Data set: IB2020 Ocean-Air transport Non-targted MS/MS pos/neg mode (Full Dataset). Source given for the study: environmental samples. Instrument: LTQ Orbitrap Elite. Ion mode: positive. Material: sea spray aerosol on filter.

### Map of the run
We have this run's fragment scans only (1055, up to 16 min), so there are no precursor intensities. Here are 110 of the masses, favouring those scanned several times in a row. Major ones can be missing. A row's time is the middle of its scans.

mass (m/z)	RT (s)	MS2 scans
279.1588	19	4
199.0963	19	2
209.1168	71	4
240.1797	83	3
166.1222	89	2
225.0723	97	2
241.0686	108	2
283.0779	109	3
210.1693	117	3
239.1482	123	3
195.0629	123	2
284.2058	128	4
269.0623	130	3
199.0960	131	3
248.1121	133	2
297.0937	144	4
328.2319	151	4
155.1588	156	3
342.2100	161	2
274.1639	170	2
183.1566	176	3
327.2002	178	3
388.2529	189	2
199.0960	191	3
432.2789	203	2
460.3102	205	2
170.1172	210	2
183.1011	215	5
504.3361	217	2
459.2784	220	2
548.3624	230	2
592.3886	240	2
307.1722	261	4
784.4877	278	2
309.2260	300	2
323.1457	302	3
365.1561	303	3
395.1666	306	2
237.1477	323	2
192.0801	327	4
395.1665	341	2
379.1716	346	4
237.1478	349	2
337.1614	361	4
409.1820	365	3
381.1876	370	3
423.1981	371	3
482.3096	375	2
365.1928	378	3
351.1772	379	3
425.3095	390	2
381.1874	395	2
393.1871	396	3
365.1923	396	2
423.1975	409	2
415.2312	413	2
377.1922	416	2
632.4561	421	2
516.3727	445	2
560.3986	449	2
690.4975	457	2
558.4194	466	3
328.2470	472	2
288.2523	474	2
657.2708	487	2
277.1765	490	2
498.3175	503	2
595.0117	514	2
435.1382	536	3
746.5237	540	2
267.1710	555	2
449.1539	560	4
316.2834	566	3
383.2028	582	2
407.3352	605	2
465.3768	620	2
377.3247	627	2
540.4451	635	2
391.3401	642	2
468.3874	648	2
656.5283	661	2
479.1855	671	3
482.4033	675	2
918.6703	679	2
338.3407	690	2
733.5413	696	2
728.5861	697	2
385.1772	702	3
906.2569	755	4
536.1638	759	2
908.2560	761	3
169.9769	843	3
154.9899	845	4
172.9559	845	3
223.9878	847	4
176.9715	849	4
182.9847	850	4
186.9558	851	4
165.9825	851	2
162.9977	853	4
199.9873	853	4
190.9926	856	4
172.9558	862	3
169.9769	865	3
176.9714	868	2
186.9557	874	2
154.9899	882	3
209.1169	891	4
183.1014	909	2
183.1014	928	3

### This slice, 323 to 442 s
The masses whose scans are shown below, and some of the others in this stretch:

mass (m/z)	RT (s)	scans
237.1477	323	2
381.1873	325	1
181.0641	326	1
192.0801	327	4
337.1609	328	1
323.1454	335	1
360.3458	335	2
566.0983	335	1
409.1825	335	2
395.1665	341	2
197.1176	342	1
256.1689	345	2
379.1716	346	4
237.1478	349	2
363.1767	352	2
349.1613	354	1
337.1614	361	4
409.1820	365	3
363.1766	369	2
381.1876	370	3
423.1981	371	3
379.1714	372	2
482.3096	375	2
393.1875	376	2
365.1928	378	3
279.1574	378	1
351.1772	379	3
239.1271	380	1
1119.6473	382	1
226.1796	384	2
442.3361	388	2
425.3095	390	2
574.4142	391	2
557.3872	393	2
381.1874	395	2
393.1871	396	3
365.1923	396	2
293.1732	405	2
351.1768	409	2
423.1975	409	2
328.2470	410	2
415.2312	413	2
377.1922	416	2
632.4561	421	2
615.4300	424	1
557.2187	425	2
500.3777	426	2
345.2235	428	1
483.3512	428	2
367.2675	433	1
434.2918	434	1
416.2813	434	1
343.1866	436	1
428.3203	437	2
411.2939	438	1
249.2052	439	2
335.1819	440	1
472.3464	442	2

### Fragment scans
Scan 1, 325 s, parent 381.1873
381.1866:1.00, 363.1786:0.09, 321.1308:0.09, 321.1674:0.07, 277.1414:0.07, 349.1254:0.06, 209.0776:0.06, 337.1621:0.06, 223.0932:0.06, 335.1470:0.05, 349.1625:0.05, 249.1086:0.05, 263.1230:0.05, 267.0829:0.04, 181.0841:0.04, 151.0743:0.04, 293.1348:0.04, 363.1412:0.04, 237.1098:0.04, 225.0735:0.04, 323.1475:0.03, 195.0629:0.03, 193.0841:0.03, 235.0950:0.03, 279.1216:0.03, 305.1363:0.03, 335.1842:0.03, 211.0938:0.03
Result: The ion is C18H30NaO7+. A better scan would help confirm this.

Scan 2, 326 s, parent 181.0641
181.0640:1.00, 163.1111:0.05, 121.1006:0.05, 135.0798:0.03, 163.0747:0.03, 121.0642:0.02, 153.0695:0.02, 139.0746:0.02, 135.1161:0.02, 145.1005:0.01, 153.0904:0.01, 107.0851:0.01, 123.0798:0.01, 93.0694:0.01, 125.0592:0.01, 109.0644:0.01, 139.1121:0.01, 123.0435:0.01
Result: The ion is C13H9O+. Possibly formed in the source.

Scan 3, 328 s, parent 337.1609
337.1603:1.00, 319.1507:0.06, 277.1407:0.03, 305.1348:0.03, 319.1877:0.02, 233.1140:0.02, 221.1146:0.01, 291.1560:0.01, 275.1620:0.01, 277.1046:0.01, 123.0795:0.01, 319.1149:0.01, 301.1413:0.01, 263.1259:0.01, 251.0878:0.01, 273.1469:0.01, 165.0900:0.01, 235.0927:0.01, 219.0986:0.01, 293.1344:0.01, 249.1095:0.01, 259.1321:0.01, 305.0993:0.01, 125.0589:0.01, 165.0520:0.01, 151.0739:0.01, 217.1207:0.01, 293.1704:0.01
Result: Ion formula probably C16H26NaO6+. A better scan would help confirm this.
Peak assignments: 123.0795 C8H11O+; 125.0589 C7H9O2+; 151.0739 C9H11O2+ (C7H15NaO4 lost); 165.0520 C7H10NaO3+ (C9H16O3 lost); 165.0900 C10H13O2+ (C6H13NaO4 lost); 217.1207 C14H17O2+; 219.0986 C11H16NaO3+ (C5H10O3 lost); 221.1146 C11H18NaO3+ (C5H8O3 lost); 233.1140 C12H18NaO3+ (C4H8O3 lost); 235.0927 C11H16NaO4+ (C5H10O2 lost); 249.1095 C12H18NaO4+ (C4H8O2 lost); 251.0878 C11H16NaO5+ (C5H10O lost); 259.1321 C16H19O3+; 263.1259 C15H19O4+; 277.1407 C14H22NaO4+ (C2H4O2 lost); 291.1560 C15H24NaO4+ (CH2O2 lost); 293.1344 C14H22NaO5+ (C2H4O lost); 293.1704 C15H26NaO4+ (CO2 lost); 305.1348 C15H22NaO5+ (CH4O lost); 319.1507 C16H24NaO5+ (H2O lost); 337.1603 precursor

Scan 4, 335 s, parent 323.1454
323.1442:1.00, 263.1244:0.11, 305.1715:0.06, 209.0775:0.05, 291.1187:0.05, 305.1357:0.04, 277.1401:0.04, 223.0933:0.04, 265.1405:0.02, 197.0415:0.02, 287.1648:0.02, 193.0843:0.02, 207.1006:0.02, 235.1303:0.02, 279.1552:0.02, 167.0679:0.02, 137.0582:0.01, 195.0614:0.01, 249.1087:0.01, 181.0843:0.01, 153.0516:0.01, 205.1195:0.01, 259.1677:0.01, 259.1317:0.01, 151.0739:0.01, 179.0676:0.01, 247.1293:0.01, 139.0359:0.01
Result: Ion C15H24NaO6+, likely [M+Na]+ of C15H24O6; structure open. A better scan would help confirm this.
Peak assignments: 137.0582 C8H9O2+ (C7H15NaO4 lost); 139.0359 C5H8NaO3+ (C10H16O3 lost); 151.0739 C9H11O2+ (C6H13NaO4 lost); 153.0516 C6H10NaO3+ (C9H14O3 lost); 167.0679 C7H12NaO3+ (C8H12O3 lost); 179.0676 C8H12NaO3+ (C7H12O3 lost); 181.0843 C10H13O3+ (C5H11NaO3 lost); 193.0843 C11H13O3+; 195.0614 C8H12NaO4+ (C7H12O2 lost); 197.0415 C7H10NaO5+ (C8H14O lost); 205.1195 C11H18NaO2+ (C4H6O4 lost); 207.1006 C12H15O3+; 209.0775 C9H14NaO4+ (C6H10O2 lost); 223.0933 C10H16NaO4+ (C5H8O2 lost); 235.1303 C12H20NaO3+ (C3H4O3 lost); 247.1293 C13H20NaO3+ (C2H4O3 lost); 249.1087 C12H18NaO4+ (C3H6O2 lost); 263.1244 C13H20NaO4+ (C2H4O2 lost); 265.1405 C13H22NaO4+ (C2H2O2 lost); 277.1401 C14H22NaO4+ (CH2O2 lost); 279.1552 C14H24NaO4+ (CO2 lost); 291.1187 C14H20NaO5+ (CH4O lost); 323.1442 precursor

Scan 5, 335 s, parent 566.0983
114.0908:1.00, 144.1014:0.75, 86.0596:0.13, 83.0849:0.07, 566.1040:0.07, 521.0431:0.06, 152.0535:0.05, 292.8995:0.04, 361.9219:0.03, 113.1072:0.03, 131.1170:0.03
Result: By mass alone: 144.1014 C7H14NO2+, 114.0908 C6H12NO+, 86.0596 C4H8NO+, 83.0849 C6H11+.

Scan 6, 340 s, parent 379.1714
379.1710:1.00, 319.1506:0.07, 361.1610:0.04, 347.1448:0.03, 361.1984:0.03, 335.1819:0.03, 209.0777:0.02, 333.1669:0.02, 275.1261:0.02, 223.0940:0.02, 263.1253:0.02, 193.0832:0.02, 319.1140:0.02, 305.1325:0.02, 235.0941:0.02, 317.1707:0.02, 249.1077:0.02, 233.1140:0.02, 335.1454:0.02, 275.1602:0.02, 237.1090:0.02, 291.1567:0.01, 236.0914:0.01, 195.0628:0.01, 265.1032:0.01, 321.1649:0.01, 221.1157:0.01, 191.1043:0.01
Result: Ion formula probably C18H28NaO7+.
Peak assignments: 191.1043 C10H16NaO2+ (C8H12O5 lost); 193.0832 C9H14NaO3+ (C9H14O4 lost); 195.0628 C8H12NaO4+ (C10H16O3 lost); 209.0777 C9H14NaO4+ (C9H14O3 lost); 221.1157 C13H17O3+ (C5H11NaO4 lost); 223.0940 C10H16NaO4+ (C8H12O3 lost); 233.1140 C12H18NaO3+ (C6H10O4 lost); 237.1090 C11H18NaO4+ (C7H10O3 lost); 249.1077 C12H18NaO4+ (C6H10O3 lost); 265.1032 C12H18NaO5+ (C6H10O2 lost); 275.1261 C16H19O4+; 275.1602 C15H24NaO3+ (C3H4O4 lost); 317.1707 C17H26NaO4+ (CH2O3 lost); 319.1140 C15H20NaO6+ (C3H8O lost); 319.1506 C16H24NaO5+ (C2H4O2 lost); 321.1649 C16H26NaO5+ (C2H2O2 lost); 335.1454 C16H24NaO6+ (C2H4O lost); 335.1819 C17H28NaO5+ (CO2 lost); 347.1448 C17H24NaO6+ (CH4O lost); 361.1610 C18H26NaO6+ (H2O lost); 379.1710 precursor

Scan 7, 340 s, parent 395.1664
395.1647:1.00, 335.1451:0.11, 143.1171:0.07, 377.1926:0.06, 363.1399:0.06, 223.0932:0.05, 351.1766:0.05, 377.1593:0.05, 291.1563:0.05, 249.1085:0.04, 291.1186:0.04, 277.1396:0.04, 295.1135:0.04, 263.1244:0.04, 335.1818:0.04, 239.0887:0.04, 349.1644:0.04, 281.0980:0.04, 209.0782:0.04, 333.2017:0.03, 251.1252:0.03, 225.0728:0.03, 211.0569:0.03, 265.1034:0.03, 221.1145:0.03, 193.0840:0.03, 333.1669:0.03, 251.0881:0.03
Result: Ion C18H28NaO8+, likely [M+Na]+ of C18H28O8; structure open.
Peak assignments: 209.0782 C9H14NaO4+ (C9H14O4 lost); 211.0569 C8H12NaO5+ (C10H16O3 lost); 221.1145 C11H18NaO3+ (C7H10O5 lost); 223.0932 C10H16NaO4+ (C8H12O4 lost); 225.0728 C9H14NaO5+ (C9H14O3 lost); 239.0887 C10H16NaO5+ (C8H12O3 lost); 249.1085 C12H18NaO4+ (C6H10O4 lost); 251.0881 C11H16NaO5+ (C7H12O3 lost); 251.1252 C12H20NaO4+ (C6H8O4 lost); 263.1244 C13H20NaO4+ (C5H8O4 lost); 265.1034 C12H18NaO5+ (C6H10O3 lost); 277.1396 C14H22NaO4+ (C4H6O4 lost); 281.0980 C12H18NaO6+ (C6H10O2 lost); 291.1186 C14H20NaO5+ (C4H8O3 lost); 291.1563 C15H24NaO4+ (C3H4O4 lost); 295.1135 C13H20NaO6+ (C5H8O2 lost); 335.1451 C16H24NaO6+ (C2H4O2 lost); 351.1766 C17H28NaO6+ (CO2 lost); 363.1399 C17H24NaO7+ (CH4O lost); 395.1647 precursor

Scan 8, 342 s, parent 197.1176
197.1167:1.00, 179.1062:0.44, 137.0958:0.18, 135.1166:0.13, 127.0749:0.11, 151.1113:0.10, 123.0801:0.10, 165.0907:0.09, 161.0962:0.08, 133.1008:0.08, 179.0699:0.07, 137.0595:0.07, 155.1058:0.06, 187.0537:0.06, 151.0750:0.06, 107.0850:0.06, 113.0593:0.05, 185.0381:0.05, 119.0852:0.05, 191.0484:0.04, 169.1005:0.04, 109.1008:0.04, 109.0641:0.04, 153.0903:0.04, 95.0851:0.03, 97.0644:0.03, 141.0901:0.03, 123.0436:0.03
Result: Losses from the precursor: H2O to 179.1062, CH4O to 165.0907, CH2O2 to 151.1113, C2H4O2 to 137.0958. By mass alone: 169.1005 C13H13+, 165.0907 C10H13O2+, 155.1058 C9H15O2+, 153.0903 C9H13O2+, 151.1113 C10H15O+, 151.0750 C9H11O2+, 141.0901 C8H13O2+, 137.0958 C9H13O+, 137.0595 C8H9O2+, 135.1166 C10H15+, 133.1008 C10H13+, 127.0749 C7H11O2+, 123.0801 C8H11O+, 123.0436 C7H7O2+, 119.0852 C9H11+, 113.0593 C6H9O2+, 109.1008 C8H13+, 109.0641 C7H9O+, 107.0850 C8H11+, 97.0644 C6H9O+, 95.0851 C7H11+.

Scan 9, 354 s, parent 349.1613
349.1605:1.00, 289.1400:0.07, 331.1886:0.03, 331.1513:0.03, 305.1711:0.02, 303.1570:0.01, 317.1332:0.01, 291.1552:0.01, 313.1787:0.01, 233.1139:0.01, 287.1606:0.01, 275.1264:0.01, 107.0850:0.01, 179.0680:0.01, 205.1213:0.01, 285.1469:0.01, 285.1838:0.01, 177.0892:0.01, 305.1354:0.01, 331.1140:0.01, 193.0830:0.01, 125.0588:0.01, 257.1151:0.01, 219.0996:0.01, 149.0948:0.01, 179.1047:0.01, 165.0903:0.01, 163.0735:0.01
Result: Ion C17H26NaO6+, likely [M+Na]+ of C17H26O6; structure open.
Peak assignments: 107.0850 C8H11+; 125.0588 C7H9O2+; 149.0948 C10H13O+; 165.0903 C10H13O2+ (C7H13NaO4 lost); 179.0680 C8H12NaO3+ (C9H14O3 lost); 193.0830 C9H14NaO3+ (C8H12O3 lost); 205.1213 C13H17O2+ (C4H9NaO4 lost); 233.1139 C12H18NaO3+ (C5H8O3 lost); 275.1264 C16H19O4+; 287.1606 C16H24NaO3+ (CH2O3 lost); 289.1400 C15H22NaO4+ (C2H4O2 lost); 291.1552 C15H24NaO4+ (C2H2O2 lost); 305.1354 C15H22NaO5+ (C2H4O lost); 305.1711 C16H26NaO4+ (CO2 lost); 349.1605 precursor

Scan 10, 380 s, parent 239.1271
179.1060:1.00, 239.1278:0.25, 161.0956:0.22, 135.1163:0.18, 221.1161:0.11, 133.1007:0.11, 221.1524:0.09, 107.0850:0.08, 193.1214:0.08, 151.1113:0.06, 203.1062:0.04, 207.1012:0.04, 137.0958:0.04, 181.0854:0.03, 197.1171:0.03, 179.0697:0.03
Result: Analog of Loliolide (CC1(C)CC(O)CC2(C)OC(=O)C=C12); mass difference +42.0106, +C2H2O. So [M+H]+ of C13H18O4. Suggests an acetyl group added. The formula is firmer than the structure.
Peak assignments: 107.0850 C8H11+ (C5H8O4 lost); 133.1007 C10H13+ (C3H6O4 lost); 135.1163 C10H15+ (C3H4O4 lost); 137.0958 C9H13O+ (C4H6O3 lost); 151.1113 C10H15O+ (C3H4O3 lost); 161.0956 C11H13O+ (C2H6O3 lost); 179.0697 C10H11O3+ (C3H8O lost); 179.1060 C11H15O2+ (C2H4O2 lost); 193.1214 C12H17O2+ (CH2O2 lost); 197.1171 C11H17O3+ (C2H2O lost); 203.1062 C13H15O2+ (2 H2O lost); 221.1161 C13H17O3+ (H2O lost); 239.1278 precursor

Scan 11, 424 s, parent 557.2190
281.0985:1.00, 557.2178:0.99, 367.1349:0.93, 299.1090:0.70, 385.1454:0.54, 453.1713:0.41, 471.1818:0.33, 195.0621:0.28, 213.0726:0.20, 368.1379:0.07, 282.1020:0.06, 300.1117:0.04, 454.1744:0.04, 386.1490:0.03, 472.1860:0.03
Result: Likely CC(O)CC(=O)OC(C)CC(=O)OC(C)CC(=O)OC(C)CC(=O)OC(C)CC(=O)OC(C)CC(=O)O (C24H38O13, [M+Na]+). Likely class: Carboxylic acids and derivatives.
Peak assignments: 195.0621 C8H12NaO4+; 213.0726 C8H14NaO5+; 281.0985 C12H18NaO6+; 299.1090 C12H20NaO7+; 367.1349 C16H24NaO8+ (C8H14O5 lost); 385.1454 C16H26NaO9+ (C8H12O4 lost); 453.1713 C20H30NaO10+ (C4H8O3 lost); 471.1818 C20H32NaO11+ (C4H6O2 lost); 557.2178 precursor
Candidates for C24H38O13 [M+Na]+, with the chance of each: CC(O)CC(=O)OC(C)CC(=O)OC(C)CC(=O)OC(C)CC(=O)OC(C)CC(=O)OC(C)CC(=O)O: 0.79; other: 0.21

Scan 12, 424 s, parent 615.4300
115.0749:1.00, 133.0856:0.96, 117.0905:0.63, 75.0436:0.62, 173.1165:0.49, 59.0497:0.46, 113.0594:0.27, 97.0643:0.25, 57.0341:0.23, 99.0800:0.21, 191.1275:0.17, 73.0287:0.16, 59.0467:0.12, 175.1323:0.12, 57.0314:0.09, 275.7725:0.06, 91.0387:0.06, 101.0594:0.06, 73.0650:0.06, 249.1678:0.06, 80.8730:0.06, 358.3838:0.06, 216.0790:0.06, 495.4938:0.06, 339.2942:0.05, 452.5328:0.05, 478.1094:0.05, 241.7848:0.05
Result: Ion C30H63O12+, likely [M+H]+ of C30H62O12; structure open.
Peak assignments: 57.0341 C3H5O+; 59.0497 C3H7O+; 73.0287 C3H5O2+; 73.0650 C4H9O+; 75.0436 C3H7O2+; 91.0387 C3H7O3+; 97.0643 C6H9O+; 99.0800 C6H11O+; 101.0594 C5H9O2+; 113.0594 C6H9O2+; 115.0749 C6H11O2+; 117.0905 C6H13O2+; 133.0856 C6H13O3+; 173.1165 C9H17O3+; 175.1323 C9H19O3+; 191.1275 C9H19O4+; 249.1678 C12H25O5+
Candidates for C30H62O12 [M+H]+, with the chance of each: CC(O)COC(C)COC(C)COCC(COCC(C)OCC(C)OCC(C)O)OCC(C)OCC(C)OCC(C)O: 0.07; CC(CO)OCC(C)OCC(C)OCC(C)OCC(C)OCC(C)OCC(C)OCC(C)OCC(C)OCC(O)CO (in silico): 0.05; COCCOCC(O)COC(C)COC(C)COC(C)COC(C)COC(C)COC(C)COC(C)COC(C)CO: 0.04; CC(O)COC(C)COC(C)COC(COCC(C)OCC(C)OC(C)CO)COCC(C)OCC(C)OC(C)CO: 0.03; other: 0.81

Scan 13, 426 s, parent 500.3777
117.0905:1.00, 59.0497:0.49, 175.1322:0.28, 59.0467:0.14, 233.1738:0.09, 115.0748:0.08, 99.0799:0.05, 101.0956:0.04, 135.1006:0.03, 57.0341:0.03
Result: Likely PPG (8), CC(O)COC(C)COC(C)COC(C)COC(C)COC(C)COC(C)COC(C)CO (C24H50O9, [M+NH4]+). Likely class: Organooxygen compounds.
Peak assignments: 59.0497 C3H7O+; 99.0799 C6H11O+; 101.0956 C6H13O+; 115.0748 C6H11O2+; 117.0905 C6H13O2+; 175.1322 C9H19O3+; 233.1738 C12H25O4+
Candidates for C24H50O9 [M+NH4]+, with the chance of each: PPG (8), CC(O)COC(C)COC(C)COC(C)COC(C)COC(C)COC(C)COC(C)CO: 0.85; other: 0.15

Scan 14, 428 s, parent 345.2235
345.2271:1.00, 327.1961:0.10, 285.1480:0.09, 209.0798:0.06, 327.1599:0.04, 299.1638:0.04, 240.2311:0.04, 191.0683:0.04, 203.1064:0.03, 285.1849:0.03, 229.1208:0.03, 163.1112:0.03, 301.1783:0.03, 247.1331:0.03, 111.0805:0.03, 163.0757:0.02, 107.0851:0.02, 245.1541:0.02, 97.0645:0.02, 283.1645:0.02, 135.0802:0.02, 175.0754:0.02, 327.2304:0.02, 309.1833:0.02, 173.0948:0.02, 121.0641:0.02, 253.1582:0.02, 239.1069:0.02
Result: By mass alone: 163.1112 C11H15O+, 135.0802 C9H11O+, 121.0641 C8H9O+, 107.0851 C8H11+, 97.0645 C6H9O+.

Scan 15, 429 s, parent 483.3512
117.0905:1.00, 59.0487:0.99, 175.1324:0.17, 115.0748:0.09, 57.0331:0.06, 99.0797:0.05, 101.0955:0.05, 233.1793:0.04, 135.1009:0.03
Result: Appears at about the same time as scan 13, and together they fit one molecule, C24H50O9, as [M+NH4]+ there and [M+H]+ here. C24H50O9, seen as [M+H]+. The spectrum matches PPG (8), CC(O)COC(C)COC(C)COC(C)COC(C)COC(C)COC(C)COC(C)CO (MSI level 2). Belongs to Organooxygen compounds.
Peak assignments: 57.0331 C3H5O+; 59.0487 C3H7O+; 99.0797 C6H11O+; 101.0955 C6H13O+; 115.0748 C6H11O2+; 117.0905 C6H13O2+; 175.1324 C9H19O3+

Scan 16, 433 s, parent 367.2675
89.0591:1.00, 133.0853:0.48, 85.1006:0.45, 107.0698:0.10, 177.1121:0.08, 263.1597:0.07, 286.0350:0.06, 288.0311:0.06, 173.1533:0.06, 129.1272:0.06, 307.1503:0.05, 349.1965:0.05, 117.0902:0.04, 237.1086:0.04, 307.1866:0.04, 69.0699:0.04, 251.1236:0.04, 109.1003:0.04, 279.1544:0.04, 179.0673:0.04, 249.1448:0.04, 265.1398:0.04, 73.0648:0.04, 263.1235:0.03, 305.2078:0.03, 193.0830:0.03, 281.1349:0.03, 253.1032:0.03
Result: Ion C18H39O7+, likely [M+H]+ of C18H38O7; structure open. Likely class: Organooxygen compounds.
Peak assignments: 85.1006 C6H13+; 89.0591 C4H9O2+; 107.0698 C4H11O3+; 117.0902 C6H13O2+; 129.1272 C8H17O+; 133.0853 C6H13O3+; 173.1533 C10H21O2+ (C8H18O5 lost); 177.1121 C8H17O4+ (C10H22O3 lost)
Candidates for C18H38O7 [M+H]+, with the chance of each: CCC(C)CCOCCOCCOCCOCCOCCOCCO: 0.09; CCCCCCOCCOCCOCCOCCOCCOCCO: 0.08; other: 0.83

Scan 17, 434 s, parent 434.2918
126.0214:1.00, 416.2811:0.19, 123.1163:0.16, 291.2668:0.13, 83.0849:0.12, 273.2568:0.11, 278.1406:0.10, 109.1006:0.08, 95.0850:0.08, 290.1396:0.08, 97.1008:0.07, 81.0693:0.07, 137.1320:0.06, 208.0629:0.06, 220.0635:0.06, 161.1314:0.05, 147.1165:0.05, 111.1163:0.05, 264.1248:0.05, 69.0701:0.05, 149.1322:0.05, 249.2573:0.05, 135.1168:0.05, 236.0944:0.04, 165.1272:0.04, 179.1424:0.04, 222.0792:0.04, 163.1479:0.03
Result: Tentatively the lipid FA 20:1;O amide of taurine (C22H43NO5S, [M+H]+).
Peak assignments: 69.0701 C5H9+; 81.0693 C6H9+; 83.0849 C6H11+; 95.0850 C7H11+; 97.1008 C7H13+; 109.1006 C8H13+; 111.1163 C8H15+; 123.1163 C9H15+; 126.0214 C2H8NO3S+; 135.1168 C10H15+; 137.1320 C10H17+; 147.1165 C11H15+; 149.1322 C11H17+; 161.1314 C12H17+; 165.1272 C11H17O+; 179.1424 C12H19O+; 208.0629 C7H14NO4S+; 220.0635 C8H14NO4S+; 236.0944 C9H18NO4S+ (C13H26O lost); 249.2573 C18H33+ (C4H11NO5S lost); 264.1248 C11H22NO4S+ (C11H22O lost); 273.2568 C20H33+; 278.1406 C12H24NO4S+ (C10H20O lost); 291.2668 C20H35O+; 416.2811 C22H42NO4S+ (H2O lost)

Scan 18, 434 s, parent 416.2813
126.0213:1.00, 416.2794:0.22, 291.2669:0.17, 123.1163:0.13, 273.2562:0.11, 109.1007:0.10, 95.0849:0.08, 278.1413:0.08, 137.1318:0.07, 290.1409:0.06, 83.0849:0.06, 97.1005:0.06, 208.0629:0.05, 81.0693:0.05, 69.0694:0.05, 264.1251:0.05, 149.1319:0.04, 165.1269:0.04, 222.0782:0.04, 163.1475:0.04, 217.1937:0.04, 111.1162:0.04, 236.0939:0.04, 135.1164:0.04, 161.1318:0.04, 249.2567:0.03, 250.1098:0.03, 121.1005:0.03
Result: Elutes with scan 17, and together they fit one molecule, C22H43NO5S, as [M+H]+ there and [M+H-H2O]+ here. Going by this scan only: Tentative: FA 20:2 amide of taurine (C22H41NO4S, [M+H]+). Compound class: N-acyl amide.
Peak assignments: 81.0693 C6H9+; 83.0849 C6H11+; 95.0849 C7H11+; 97.1005 C7H13+; 109.1007 C8H13+; 121.1005 C9H13+; 123.1163 C9H15+; 126.0213 C2H8NO3S+; 135.1164 C10H15+; 137.1318 C10H17+; 149.1319 C11H17+; 163.1475 C12H19+; 273.2562 C20H33+; 291.2669 C20H35O+ (C2H7NO3S lost); 416.2794 precursor

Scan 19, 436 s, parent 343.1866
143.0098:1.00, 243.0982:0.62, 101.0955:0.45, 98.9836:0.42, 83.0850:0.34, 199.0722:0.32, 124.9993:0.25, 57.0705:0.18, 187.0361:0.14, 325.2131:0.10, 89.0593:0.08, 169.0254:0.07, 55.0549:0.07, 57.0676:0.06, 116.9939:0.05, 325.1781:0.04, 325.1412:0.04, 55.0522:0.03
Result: [M+H]+ of C14H31O7P; best candidate, uncertain: bis(2-butoxyethyl) 2-hydroxyethyl phosphate, CCCCOCCOP(=O)(OCCO)OCCOCCCC. Likely class: Organic phosphoric acids and derivatives.
Peak assignments: 55.0549 C4H7+; 57.0705 C4H9+; 83.0850 C6H11+; 89.0593 C4H9O2+; 98.9836 H4O4P+; 101.0955 C6H13O+; 124.9993 C2H6O4P+; 143.0098 C2H8O5P+; 169.0254 C4H10O5P+ (C10H22O2 lost); 187.0361 C4H12O6P+ (C10H20O lost); 199.0722 C6H16O5P+ (C8H16O2 lost); 243.0982 C8H20O6P+ (C6H12O lost)
Candidates for C14H31O7P [M+H]+, with the chance of each: bis(2-butoxyethyl) 2-hydroxyethyl phosphate, CCCCOCCOP(=O)(OCCO)OCCOCCCC: 0.62; CCCCOCCOCCOP(=O)(O)OCCOCCCC (in silico): 0.05; other: 0.33

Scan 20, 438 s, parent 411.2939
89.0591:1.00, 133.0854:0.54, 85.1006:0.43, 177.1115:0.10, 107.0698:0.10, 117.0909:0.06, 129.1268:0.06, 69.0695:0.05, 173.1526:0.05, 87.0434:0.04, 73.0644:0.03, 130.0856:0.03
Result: Ion C20H43O8+, likely [M+H]+ of C20H42O8; structure open. Likely class: Organooxygen compounds.
Peak assignments: 69.0695 C5H9+; 85.1006 C6H13+; 87.0434 C4H7O2+; 89.0591 C4H9O2+; 107.0698 C4H11O3+; 117.0909 C6H13O2+; 129.1268 C8H17O+; 133.0854 C6H13O3+; 173.1526 C10H21O2+; 177.1115 C8H17O4+
Candidates for C20H42O8 [M+H]+, with the chance of each: CCCCCCOCCOCCOCCOCCOCCOCCOCCO: 0.39; CCC(C)CCOCCOCCOCCOCCOCCOCCOCCO: 0.06; other: 0.55

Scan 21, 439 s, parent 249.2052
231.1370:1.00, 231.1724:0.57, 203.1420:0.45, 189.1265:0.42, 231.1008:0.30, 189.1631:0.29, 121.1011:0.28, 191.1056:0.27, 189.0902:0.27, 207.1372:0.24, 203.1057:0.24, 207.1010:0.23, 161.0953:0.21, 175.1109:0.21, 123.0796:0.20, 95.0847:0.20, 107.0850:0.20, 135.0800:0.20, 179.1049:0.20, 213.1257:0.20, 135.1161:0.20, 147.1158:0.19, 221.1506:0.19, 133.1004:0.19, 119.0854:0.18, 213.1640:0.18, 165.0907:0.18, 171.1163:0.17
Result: Ion formula probably C13H29O4+. The call may need more than this one scan.

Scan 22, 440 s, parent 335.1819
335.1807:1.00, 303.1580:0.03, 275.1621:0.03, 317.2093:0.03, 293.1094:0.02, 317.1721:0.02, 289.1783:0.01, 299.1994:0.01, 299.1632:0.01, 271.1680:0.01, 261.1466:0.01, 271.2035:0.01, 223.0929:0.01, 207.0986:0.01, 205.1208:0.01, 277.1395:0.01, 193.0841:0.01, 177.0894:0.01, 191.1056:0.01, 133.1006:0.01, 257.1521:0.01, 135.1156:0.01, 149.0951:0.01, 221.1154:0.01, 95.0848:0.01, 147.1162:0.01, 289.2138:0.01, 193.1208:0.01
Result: Ion formula probably C17H28NaO5+. A better scan would help confirm this.
Peak assignments: 95.0848 C7H11+; 133.1006 C10H13+; 135.1156 C10H15+; 147.1162 C11H15+ (C6H13NaO5 lost); 149.0951 C10H13O+ (C7H15NaO4 lost); 177.0894 C11H13O2+; 191.1056 C12H15O2+; 193.0841 C11H13O3+; 193.1208 C12H17O2+ (C5H11NaO3 lost); 205.1208 C13H17O2+; 207.0986 C10H16NaO3+ (C7H12O2 lost); 221.1154 C13H17O3+; 223.0929 C10H16NaO4+ (C7H12O lost); 257.1521 C17H21O2+; 261.1466 C16H21O3+; 275.1621 C17H23O3+; 277.1395 C14H22NaO4+ (C3H6O lost); 335.1807 precursor

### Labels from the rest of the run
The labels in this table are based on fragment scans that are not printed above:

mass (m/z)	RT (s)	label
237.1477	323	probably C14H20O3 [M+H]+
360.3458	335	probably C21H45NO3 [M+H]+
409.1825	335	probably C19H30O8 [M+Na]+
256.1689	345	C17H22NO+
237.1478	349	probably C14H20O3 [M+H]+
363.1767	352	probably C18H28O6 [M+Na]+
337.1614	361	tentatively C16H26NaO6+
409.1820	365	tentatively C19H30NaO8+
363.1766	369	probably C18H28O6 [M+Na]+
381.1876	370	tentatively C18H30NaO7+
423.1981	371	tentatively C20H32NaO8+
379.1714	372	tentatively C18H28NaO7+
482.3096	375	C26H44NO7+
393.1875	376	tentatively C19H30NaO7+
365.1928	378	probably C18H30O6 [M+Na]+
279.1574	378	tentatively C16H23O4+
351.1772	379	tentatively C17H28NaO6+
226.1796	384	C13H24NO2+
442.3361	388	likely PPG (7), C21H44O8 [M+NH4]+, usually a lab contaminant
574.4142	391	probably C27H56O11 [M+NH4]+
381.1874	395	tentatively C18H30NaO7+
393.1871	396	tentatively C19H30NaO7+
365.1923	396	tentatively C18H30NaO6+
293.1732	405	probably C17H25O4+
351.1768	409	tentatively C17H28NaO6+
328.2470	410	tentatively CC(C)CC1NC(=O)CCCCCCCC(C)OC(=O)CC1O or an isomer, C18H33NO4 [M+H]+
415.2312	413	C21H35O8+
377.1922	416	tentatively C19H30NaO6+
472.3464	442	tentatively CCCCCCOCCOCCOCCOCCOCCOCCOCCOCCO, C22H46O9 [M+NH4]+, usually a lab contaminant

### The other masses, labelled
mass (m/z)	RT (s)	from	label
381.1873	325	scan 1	probably C18H30NaO7+
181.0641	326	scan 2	probably C13H9O+
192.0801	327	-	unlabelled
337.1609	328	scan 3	tentatively C16H26NaO6+
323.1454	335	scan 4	probably C15H24O6 [M+Na]+
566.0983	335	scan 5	unlabelled
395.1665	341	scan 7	probably C18H28O8 [M+Na]+
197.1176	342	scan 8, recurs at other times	unlabelled (perhaps background, or a peak's tail)
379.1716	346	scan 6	tentatively C18H28NaO7+
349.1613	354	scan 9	probably C17H26O6 [M+Na]+
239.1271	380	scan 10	probably C13H18O4 [M+H]+
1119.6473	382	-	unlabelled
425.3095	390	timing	probably [M+H]+ of the molecule that gives 442.3361 (likely PPG (7)), usually a lab contaminant
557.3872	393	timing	probably [M+H]+ of the molecule that gives 574.4142 (C27H56O11)
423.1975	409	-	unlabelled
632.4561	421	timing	probably [M+NH4]+ of the molecule that gives 615.4300 (C30H62O12)
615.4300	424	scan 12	probably C30H62O12 [M+H]+
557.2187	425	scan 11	likely CC(O)CC(=O)OC(C)CC(=O)OC(C)CC(=O)OC(C)CC(=O)OC(C)CC(=O)OC(C)CC(=O)O, C24H38O13 [M+Na]+, usually a lab contaminant
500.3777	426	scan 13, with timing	probably [M+NH4]+ of the molecule that gives 483.3512 (putatively PPG (8)), usually a lab contaminant
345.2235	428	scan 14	unlabelled
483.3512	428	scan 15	putatively PPG (8), C24H50O9 [M+H]+, usually a lab contaminant
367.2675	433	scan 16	probably C18H38O7 [M+H]+, in a PEG-type series, so probably a contaminant
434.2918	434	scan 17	tentatively FA 20:1;O amide of taurine, C22H43NO5S [M+H]+
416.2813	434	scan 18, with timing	tentatively FA 20:2 amide of taurine or an isomer, C22H41NO4S [M+H]+, though it may just be [M+H-H2O]+ of the molecule that gives 434.2918 (tentatively FA 20:1;O amide of taurine)
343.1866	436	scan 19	tentatively bis(2-butoxyethyl) 2-hydroxyethyl phosphate, C14H31O7P [M+H]+, usually a lab contaminant
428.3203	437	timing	probably [M+NH4]+ of the molecule that gives 411.2939 (C20H42O8), in a PEG-type series, so probably a contaminant
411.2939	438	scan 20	probably C20H42O8 [M+H]+, in a PEG-type series, so probably a contaminant
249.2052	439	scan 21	tentatively C13H29O4+
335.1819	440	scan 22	tentatively C17H28NaO5+

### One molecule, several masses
- At 388 s, 2 masses probably come from one molecule, likely PPG (7) (C21H44O8), usually a lab contaminant: 442.3361 [M+NH4]+ and 425.3095 [M+H]+.
- At 391 s, 2 masses probably come from one molecule, C27H56O11: 574.4142 [M+NH4]+ and 557.3872 [M+H]+.
- At 424 s, 2 masses probably come from one molecule, C30H62O12: 615.4300 [M+H]+ and 632.4561 [M+NH4]+.
- At 428 s, 2 masses probably come from one molecule, putatively PPG (8) (C24H50O9), usually a lab contaminant: 483.3512 [M+H]+ and 500.3777 [M+NH4]+.
- At 438 s, 2 masses probably come from one molecule, C20H42O8, in a PEG-type series, so probably a contaminant: 411.2939 [M+H]+ and 428.3203 [M+NH4]+.